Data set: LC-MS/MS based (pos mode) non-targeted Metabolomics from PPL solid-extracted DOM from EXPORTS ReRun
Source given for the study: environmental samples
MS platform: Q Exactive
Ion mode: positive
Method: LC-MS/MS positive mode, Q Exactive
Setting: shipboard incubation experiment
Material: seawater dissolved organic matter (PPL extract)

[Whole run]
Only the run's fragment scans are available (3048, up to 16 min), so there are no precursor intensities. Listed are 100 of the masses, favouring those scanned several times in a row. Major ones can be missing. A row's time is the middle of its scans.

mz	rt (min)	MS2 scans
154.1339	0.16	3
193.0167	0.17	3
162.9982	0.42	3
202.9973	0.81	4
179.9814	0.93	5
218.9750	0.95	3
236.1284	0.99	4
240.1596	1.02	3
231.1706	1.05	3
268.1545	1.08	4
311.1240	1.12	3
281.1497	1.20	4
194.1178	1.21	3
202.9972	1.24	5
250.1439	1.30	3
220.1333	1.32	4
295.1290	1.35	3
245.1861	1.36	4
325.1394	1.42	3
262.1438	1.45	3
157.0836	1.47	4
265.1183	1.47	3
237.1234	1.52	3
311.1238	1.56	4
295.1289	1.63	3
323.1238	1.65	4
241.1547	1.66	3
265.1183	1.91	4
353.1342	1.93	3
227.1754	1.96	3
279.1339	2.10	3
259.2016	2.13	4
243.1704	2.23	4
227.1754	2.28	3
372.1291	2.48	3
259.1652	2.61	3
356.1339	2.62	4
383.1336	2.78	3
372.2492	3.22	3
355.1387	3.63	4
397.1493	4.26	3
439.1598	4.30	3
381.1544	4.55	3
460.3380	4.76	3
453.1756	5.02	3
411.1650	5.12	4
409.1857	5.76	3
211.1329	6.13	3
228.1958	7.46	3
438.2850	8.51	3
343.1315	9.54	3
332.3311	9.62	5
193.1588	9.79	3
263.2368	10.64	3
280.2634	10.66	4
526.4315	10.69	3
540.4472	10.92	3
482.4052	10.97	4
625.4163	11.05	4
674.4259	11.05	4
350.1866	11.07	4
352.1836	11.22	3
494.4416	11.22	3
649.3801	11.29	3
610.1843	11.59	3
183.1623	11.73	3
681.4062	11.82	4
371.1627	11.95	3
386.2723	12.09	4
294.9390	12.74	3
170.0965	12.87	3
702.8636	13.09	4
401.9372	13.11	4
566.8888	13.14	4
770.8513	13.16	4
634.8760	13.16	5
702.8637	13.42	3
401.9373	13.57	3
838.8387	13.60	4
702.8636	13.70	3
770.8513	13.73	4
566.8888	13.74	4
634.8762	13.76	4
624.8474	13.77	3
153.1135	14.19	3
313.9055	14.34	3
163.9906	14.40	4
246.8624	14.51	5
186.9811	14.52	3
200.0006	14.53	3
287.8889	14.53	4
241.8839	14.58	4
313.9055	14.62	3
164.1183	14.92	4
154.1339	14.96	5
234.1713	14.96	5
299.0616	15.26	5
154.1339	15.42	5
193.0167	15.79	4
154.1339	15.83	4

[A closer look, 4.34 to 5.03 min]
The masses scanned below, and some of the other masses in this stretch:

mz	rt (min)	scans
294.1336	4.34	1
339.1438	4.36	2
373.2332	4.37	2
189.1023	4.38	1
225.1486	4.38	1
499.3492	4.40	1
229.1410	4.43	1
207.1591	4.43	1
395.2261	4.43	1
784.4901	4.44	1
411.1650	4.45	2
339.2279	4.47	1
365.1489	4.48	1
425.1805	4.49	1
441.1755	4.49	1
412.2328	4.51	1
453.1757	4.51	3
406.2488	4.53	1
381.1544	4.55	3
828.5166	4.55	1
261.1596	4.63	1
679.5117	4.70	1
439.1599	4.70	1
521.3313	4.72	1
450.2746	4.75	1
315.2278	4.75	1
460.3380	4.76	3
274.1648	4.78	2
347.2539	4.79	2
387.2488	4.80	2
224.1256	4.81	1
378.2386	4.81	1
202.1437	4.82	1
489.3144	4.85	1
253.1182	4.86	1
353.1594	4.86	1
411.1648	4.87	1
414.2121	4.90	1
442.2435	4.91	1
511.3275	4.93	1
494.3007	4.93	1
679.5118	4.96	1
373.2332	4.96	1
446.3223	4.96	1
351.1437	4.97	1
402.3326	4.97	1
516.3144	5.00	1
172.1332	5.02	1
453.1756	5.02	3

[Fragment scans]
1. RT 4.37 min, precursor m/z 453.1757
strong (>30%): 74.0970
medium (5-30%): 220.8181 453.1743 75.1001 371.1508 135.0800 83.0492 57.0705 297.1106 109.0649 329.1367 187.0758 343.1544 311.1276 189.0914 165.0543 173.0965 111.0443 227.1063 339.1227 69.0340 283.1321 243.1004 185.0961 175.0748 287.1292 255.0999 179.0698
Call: Ion formula probably C22H29O10+. A better scan would help confirm this. Much of the strong signal is not assigned to this ion.

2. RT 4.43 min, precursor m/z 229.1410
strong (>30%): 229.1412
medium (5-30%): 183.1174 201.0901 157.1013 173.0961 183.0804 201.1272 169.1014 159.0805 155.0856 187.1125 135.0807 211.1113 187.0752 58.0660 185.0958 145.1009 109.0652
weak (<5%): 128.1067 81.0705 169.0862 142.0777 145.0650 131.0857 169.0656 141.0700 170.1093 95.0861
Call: Ion formula C10H22NaO4+; adduct and structure open. Another ion of the same compound would help confirm this.

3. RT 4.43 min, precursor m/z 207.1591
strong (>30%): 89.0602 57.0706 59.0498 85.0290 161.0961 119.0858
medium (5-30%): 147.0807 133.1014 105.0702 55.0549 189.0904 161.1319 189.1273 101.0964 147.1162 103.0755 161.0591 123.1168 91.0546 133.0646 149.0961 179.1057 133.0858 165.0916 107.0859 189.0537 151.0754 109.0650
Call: [M+H]+ of C10H22O4; probably Triethylene glycol monobutyl ether, CCCCOCCOCCOCCO or a near isomer.
Peak assignments: 55.0549: C4H7+; 57.0706: C4H9+; 59.0498: C3H7O+; 85.0290: C4H5O2+; 89.0602: C4H9O2+; 91.0546: C7H7+; 101.0964: C6H13O+; 103.0755: C5H11O2+; 105.0702: C8H9+; 107.0859: C8H11+; 109.0650: C7H9O+; 119.0858: C9H11+; 123.1168: C9H15+; 133.0858: C6H13O3+
Candidates for C10H22O4 [M+H]+, with the chance of each: Triethylene glycol monobutyl ether, CCCCOCCOCCOCCO: 0.50; none of these: 0.50

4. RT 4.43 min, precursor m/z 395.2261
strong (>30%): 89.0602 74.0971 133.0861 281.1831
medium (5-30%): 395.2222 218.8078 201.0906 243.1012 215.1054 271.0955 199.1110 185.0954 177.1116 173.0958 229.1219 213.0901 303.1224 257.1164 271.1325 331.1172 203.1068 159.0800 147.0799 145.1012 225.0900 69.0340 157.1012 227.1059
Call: Fragments with one fitting formula: 157.1012 C12H13+, 145.1012 C11H13+, 133.0861 C6H13O3+, 89.0602 C4H9O2+, 74.0971 C4H12N+, 69.0340 C4H5O+.

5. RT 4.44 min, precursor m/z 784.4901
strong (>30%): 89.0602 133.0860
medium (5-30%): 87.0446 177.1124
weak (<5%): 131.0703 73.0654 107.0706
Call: [M+NH4]+ of C34H70O18, probably HO-PEG17-OH, OCCOCCOCCOCCOCCOCCOCCOCCOCCOCCOCCOCCOCCOCCOCCOCCOCCO. Likely class: Organooxygen compounds.
Peak assignments: 87.0446: C4H7O2+; 89.0602: C4H9O2+; 131.0703: C6H11O3+; 133.0860: C6H13O3+; 177.1124: C8H17O4+
Candidates for C34H70O18 [M+NH4]+, with the chance of each: HO-PEG17-OH, OCCOCCOCCOCCOCCOCCOCCOCCOCCOCCOCCOCCOCCOCCOCCOCCOCCO: 0.87; none of these: 0.13

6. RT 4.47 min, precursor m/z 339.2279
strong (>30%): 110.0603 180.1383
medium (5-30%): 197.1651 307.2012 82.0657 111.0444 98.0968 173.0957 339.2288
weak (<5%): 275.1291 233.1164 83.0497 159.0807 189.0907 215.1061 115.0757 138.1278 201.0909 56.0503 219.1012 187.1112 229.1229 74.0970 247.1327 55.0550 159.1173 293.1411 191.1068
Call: Ion C18H31N2O4+, likely [M+H]+ of C18H30N2O4; structure open.
Peak assignments: 56.0503: C3H6N+; 82.0657: C5H8N+; 83.0497: C5H7O+; 98.0968: C6H12N+; 110.0603: C6H8NO+; 111.0444: C6H7O2+; 115.0757: C6H11O2+; 138.1278: C9H16N+; 159.0807: C11H11O+; 173.0957: C12H13O+; 180.1383: C11H18NO+; 197.1651: C11H21N2O+; 339.2288: precursor

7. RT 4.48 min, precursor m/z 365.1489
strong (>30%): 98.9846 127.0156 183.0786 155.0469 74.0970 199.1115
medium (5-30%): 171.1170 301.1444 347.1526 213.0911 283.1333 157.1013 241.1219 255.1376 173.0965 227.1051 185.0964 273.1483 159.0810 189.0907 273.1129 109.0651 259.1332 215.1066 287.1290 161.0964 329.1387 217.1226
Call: Ion formula C12H31O8P2+; adduct and structure open.

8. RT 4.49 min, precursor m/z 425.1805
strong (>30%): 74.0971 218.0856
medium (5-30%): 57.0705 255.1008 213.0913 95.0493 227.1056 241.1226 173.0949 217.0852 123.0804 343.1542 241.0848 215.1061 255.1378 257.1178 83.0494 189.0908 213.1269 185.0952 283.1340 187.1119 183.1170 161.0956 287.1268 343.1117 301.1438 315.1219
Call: Ion formula probably C21H29O9+. A better scan would help confirm this.

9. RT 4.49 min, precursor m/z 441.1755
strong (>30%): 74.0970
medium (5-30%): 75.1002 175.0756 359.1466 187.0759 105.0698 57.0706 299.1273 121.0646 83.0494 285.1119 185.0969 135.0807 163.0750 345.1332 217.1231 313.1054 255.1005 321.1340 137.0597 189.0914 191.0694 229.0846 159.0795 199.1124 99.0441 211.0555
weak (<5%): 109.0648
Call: Ion formula probably C21H29O10+. Much of the strong signal is not assigned to this ion.

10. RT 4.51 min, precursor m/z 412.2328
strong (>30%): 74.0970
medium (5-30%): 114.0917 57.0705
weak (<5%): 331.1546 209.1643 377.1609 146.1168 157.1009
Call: Fragments with one fitting formula: 114.0917 C6H12NO+, 74.0970 C4H12N+.

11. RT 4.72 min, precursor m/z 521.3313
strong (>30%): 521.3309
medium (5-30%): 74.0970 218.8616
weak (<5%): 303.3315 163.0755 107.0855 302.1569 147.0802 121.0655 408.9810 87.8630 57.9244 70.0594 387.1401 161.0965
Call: Ion formula probably C25H46N4NaO6+. Another ion of the same compound would help confirm this.
Peak assignments: 74.0970: C4H12N+; 107.0855: C8H11+; 121.0655: C8H9O+; 147.0802: C10H11O+; 161.0965: C11H13O+; 163.0755: C10H11O2+; 521.3309: precursor

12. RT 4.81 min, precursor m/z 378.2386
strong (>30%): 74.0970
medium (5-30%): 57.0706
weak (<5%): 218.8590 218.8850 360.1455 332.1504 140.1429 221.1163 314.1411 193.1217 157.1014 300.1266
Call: Fragments with one fitting formula: 74.0970 C4H12N+. Tentative formulas, best first: C20H32N3O4+, score 0.24.

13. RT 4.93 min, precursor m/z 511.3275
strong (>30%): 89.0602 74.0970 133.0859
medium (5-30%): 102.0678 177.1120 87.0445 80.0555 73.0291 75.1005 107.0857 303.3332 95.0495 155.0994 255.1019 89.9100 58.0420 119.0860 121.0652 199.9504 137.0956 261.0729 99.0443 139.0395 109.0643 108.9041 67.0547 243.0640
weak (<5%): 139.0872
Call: Fragments with one fitting formula: 139.0395 C7H7O3+, 133.0859 C6H13O3+, 121.0652 C8H9O+, 119.0860 C9H11+, 107.0857 C8H11+, 99.0443 C5H7O2+, 95.0495 C6H7O+, 89.0602 C4H9O2+, 87.0445 C4H7O2+, 74.0970 C4H12N+, 73.0291 C3H5O2+, 67.0547 C5H7+.

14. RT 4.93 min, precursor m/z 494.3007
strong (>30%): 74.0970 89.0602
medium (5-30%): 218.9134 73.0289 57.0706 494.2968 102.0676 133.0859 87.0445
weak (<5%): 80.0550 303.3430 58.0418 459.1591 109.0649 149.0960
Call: Fragments with one fitting formula: 133.0859 C6H13O3+, 89.0602 C4H9O2+, 87.0445 C4H7O2+, 74.0970 C4H12N+, 73.0289 C3H5O2+. Tentative formulas, best first: C29H40N3O4+, score 0.13.

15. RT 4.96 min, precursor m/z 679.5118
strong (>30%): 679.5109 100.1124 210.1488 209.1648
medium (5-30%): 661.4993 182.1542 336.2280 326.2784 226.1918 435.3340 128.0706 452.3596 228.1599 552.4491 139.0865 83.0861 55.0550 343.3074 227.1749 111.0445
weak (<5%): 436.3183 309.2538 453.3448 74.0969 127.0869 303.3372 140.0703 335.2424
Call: [M+H]+ of C36H66N6O6; a weak lead is O=C1CCCCC(=O)NCCCCCCNC(=O)CCCCC(=O)NCCCCCCNC(=O)CCCCC(=O)NCCCCCCN1 or something close to it. Likely class: Lactams.
Peak assignments: 55.0550: C4H7+; 74.0969: C4H12N+; 83.0861: C6H11+; 100.1124: C6H14N+; 111.0445: C6H7O2+; 127.0869: C6H11N2O+; 128.0706: C6H10NO2+; 139.0865: C7H11N2O+; 140.0703: C7H10NO2+; 182.1542: C11H20NO+; 209.1648: C12H21N2O+; 210.1488: C12H20NO2+; 226.1918: C12H24N3O+; 228.1599: C12H22NO3+; 309.2538: C18H33N2O2+; 336.2280: C16H28N6O2+•; 343.3074: C18H39N4O2+; 435.3340: C24H43N4O3+; 436.3183: C24H42N3O4+; 452.3596: C24H46N5O3+; 453.3448: C24H45N4O4+; 552.4491: C30H58N5O4+; 679.5109: precursor
Candidates for C36H66N6O6 [M+H]+, with the chance of each: O=C1CCCCC(=O)NCCCCCCNC(=O)CCCCC(=O)NCCCCCCNC(=O)CCCCC(=O)NCCCCCCN1: 0.35; none of these: 0.65

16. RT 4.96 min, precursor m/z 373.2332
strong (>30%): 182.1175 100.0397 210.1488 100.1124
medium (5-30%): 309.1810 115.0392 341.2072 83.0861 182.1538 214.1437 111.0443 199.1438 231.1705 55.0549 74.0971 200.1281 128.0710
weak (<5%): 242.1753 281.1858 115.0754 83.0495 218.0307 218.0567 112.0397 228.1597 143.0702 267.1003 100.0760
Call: [M+H]+ of C18H32N2O6; a weak lead is COC(=O)CCCC(=O)NCCCCCCNC(=O)CCCC(=O)OC or something close to it. Likely class: Fatty Acyls.
Peak assignments: 55.0549: C4H7+; 74.0971: C4H12N+; 83.0861: C6H11+; 100.0397: C4H6NO2+; 100.1124: C6H14N+; 111.0443: C6H7O2+; 115.0392: C5H7O3+; 128.0710: C6H10NO2+; 182.1175: C10H16NO2+; 182.1538: C11H20NO+; 199.1438: C10H19N2O2+; 200.1281: C10H18NO3+; 210.1488: C12H20NO2+; 214.1437: C11H20NO3+; 231.1705: C11H23N2O3+; 242.1753: C13H24NO3+; 281.1858: C15H25N2O3+; 309.1810: C16H25N2O4+; 341.2072: C17H29N2O5+

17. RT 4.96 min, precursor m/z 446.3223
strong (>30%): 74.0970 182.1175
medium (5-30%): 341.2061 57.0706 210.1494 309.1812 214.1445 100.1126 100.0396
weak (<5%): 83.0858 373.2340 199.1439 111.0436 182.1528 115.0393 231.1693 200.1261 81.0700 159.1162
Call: Ion formula probably C22H44N3O6+. Another ion of the same compound would help confirm this.
Peak assignments: 57.0706: C4H9+; 74.0970: C4H12N+; 83.0858: C6H11+; 100.0396: C4H6NO2+; 100.1126: C6H14N+; 182.1175: C10H16NO2+; 199.1439: C10H19N2O2+; 210.1494: C12H20NO2+; 214.1445: C11H20NO3+; 373.2340: C18H33N2O6+

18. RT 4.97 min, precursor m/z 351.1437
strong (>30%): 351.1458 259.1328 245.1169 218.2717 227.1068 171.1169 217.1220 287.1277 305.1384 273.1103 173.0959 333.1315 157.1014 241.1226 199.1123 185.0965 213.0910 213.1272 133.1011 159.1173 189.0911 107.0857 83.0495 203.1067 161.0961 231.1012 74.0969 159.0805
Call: Ion C18H23O7+, likely [M+H]+ of C18H22O7; structure open.
Peak assignments: 83.0495: C5H7O+; 107.0857: C8H11+; 133.1011: C10H13+; 157.1014: C12H13+; 159.0805: C11H11O+; 159.1173: C12H15+; 161.0961: C11H13O+; 171.1169: C13H15+; 173.0959: C12H13O+; 185.0965: C13H13O+; 189.0911: C12H13O2+; 199.1123: C14H15O+; 203.1067: C13H15O2+; 213.0910: C14H13O2+; 213.1272: C15H17O+; 217.1220: C14H17O2+; 227.1068: C15H15O2+; 231.1012: C14H15O3+; 241.1226: C16H17O2+; 245.1169: C15H17O3+; 259.1328: C16H19O3+; 287.1277: C17H19O4+; 305.1384: C17H21O5+; 351.1458: precursor

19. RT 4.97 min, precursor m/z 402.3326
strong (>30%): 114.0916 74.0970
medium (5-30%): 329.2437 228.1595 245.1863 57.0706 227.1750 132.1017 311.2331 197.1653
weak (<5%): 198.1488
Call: Ion formula probably C21H44N3O4+.
Peak assignments: 57.0706: C4H9+; 74.0970: C4H12N+; 114.0916: C6H12NO+; 132.1017: C6H14NO2+; 197.1653: C11H21N2O+; 227.1750: C12H23N2O2+; 228.1595: C12H22NO3+; 245.1863: C12H25N2O3+; 329.2437: C17H33N2O4+

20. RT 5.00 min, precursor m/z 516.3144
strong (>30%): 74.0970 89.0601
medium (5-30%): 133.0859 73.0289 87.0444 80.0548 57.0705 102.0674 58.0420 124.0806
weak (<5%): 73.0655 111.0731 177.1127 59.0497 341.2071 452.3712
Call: Fragments with one fitting formula: 133.0859 C6H13O3+, 89.0601 C4H9O2+, 87.0444 C4H7O2+, 74.0970 C4H12N+, 73.0289 C3H5O2+, 57.0705 C4H9+.

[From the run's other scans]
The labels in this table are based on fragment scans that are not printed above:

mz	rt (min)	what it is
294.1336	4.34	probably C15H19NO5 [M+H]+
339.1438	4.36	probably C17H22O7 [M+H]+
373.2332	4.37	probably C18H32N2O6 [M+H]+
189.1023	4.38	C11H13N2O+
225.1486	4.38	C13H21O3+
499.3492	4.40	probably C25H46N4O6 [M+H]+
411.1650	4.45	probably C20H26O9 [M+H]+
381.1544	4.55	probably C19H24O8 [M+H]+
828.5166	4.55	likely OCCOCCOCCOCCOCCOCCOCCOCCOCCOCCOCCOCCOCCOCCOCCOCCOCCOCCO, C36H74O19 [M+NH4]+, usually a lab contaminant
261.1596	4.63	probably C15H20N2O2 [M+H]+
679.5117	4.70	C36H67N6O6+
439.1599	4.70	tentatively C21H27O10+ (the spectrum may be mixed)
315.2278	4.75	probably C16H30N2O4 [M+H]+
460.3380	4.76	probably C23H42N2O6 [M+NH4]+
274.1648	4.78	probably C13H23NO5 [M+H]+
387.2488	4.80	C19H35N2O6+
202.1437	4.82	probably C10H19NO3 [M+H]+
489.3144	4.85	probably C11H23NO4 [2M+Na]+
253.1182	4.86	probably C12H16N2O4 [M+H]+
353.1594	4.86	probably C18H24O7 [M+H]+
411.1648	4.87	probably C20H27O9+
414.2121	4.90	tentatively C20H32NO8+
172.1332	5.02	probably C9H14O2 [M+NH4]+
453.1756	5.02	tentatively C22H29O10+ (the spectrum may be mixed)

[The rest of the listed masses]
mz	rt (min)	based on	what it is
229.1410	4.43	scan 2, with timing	probably [M+Na]+ of the molecule that gives 207.1591 (likely Triethylene glycol monobutyl ether or an isomer), usually a lab contaminant
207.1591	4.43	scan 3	likely Triethylene glycol monobutyl ether or an isomer, C10H22O4 [M+H]+, usually a lab contaminant
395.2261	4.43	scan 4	unknown
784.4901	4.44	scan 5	likely HO-PEG17-OH, C34H70O18 [M+NH4]+, usually a lab contaminant
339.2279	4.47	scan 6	probably C18H30N2O4 [M+H]+
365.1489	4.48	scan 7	probably C12H31O8P2+
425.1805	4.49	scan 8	tentatively C21H29O9+
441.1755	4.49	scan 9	tentatively C21H29O10+ (the spectrum may be mixed)
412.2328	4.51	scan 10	unknown
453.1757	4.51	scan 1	tentatively C22H29O10+ (the spectrum may be mixed)
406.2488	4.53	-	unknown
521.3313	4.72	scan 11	tentatively C25H46N4NaO6+
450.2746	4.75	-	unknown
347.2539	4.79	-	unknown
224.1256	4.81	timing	probably [M+Na]+ of the molecule that gives 202.1437 (C10H19NO3)
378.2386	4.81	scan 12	unknown
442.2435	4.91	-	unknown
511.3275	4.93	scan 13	unknown
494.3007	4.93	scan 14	unknown
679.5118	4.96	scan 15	tentatively O=C1CCCCC(=O)NCCCCCCNC(=O)CCCCC(=O)NCCCCCCNC(=O)CCCCC(=O)NCCCCCCN1 or an isomer, C36H66N6O6 [M+H]+, usually a lab contaminant
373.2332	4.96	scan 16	tentatively COC(=O)CCCC(=O)NCCCCCCNC(=O)CCCC(=O)OC or an isomer, C18H32N2O6 [M+H]+, usually a lab contaminant
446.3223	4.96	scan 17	tentatively C22H44N3O6+
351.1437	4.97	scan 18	probably C18H22O7 [M+H]+
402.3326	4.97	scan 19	tentatively C21H44N3O4+
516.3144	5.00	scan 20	unknown

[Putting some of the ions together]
- At 4.43 min, 2 masses probably come from one molecule, likely Triethylene glycol monobutyl ether or an isomer (C10H22O4), usually a lab contaminant: 207.1591 [M+H]+ and 229.1410 [M+Na]+.
- At 4.82 min, 2 masses probably come from one molecule, C10H19NO3: 202.1437 [M+H]+ and 224.1256 [M+Na]+.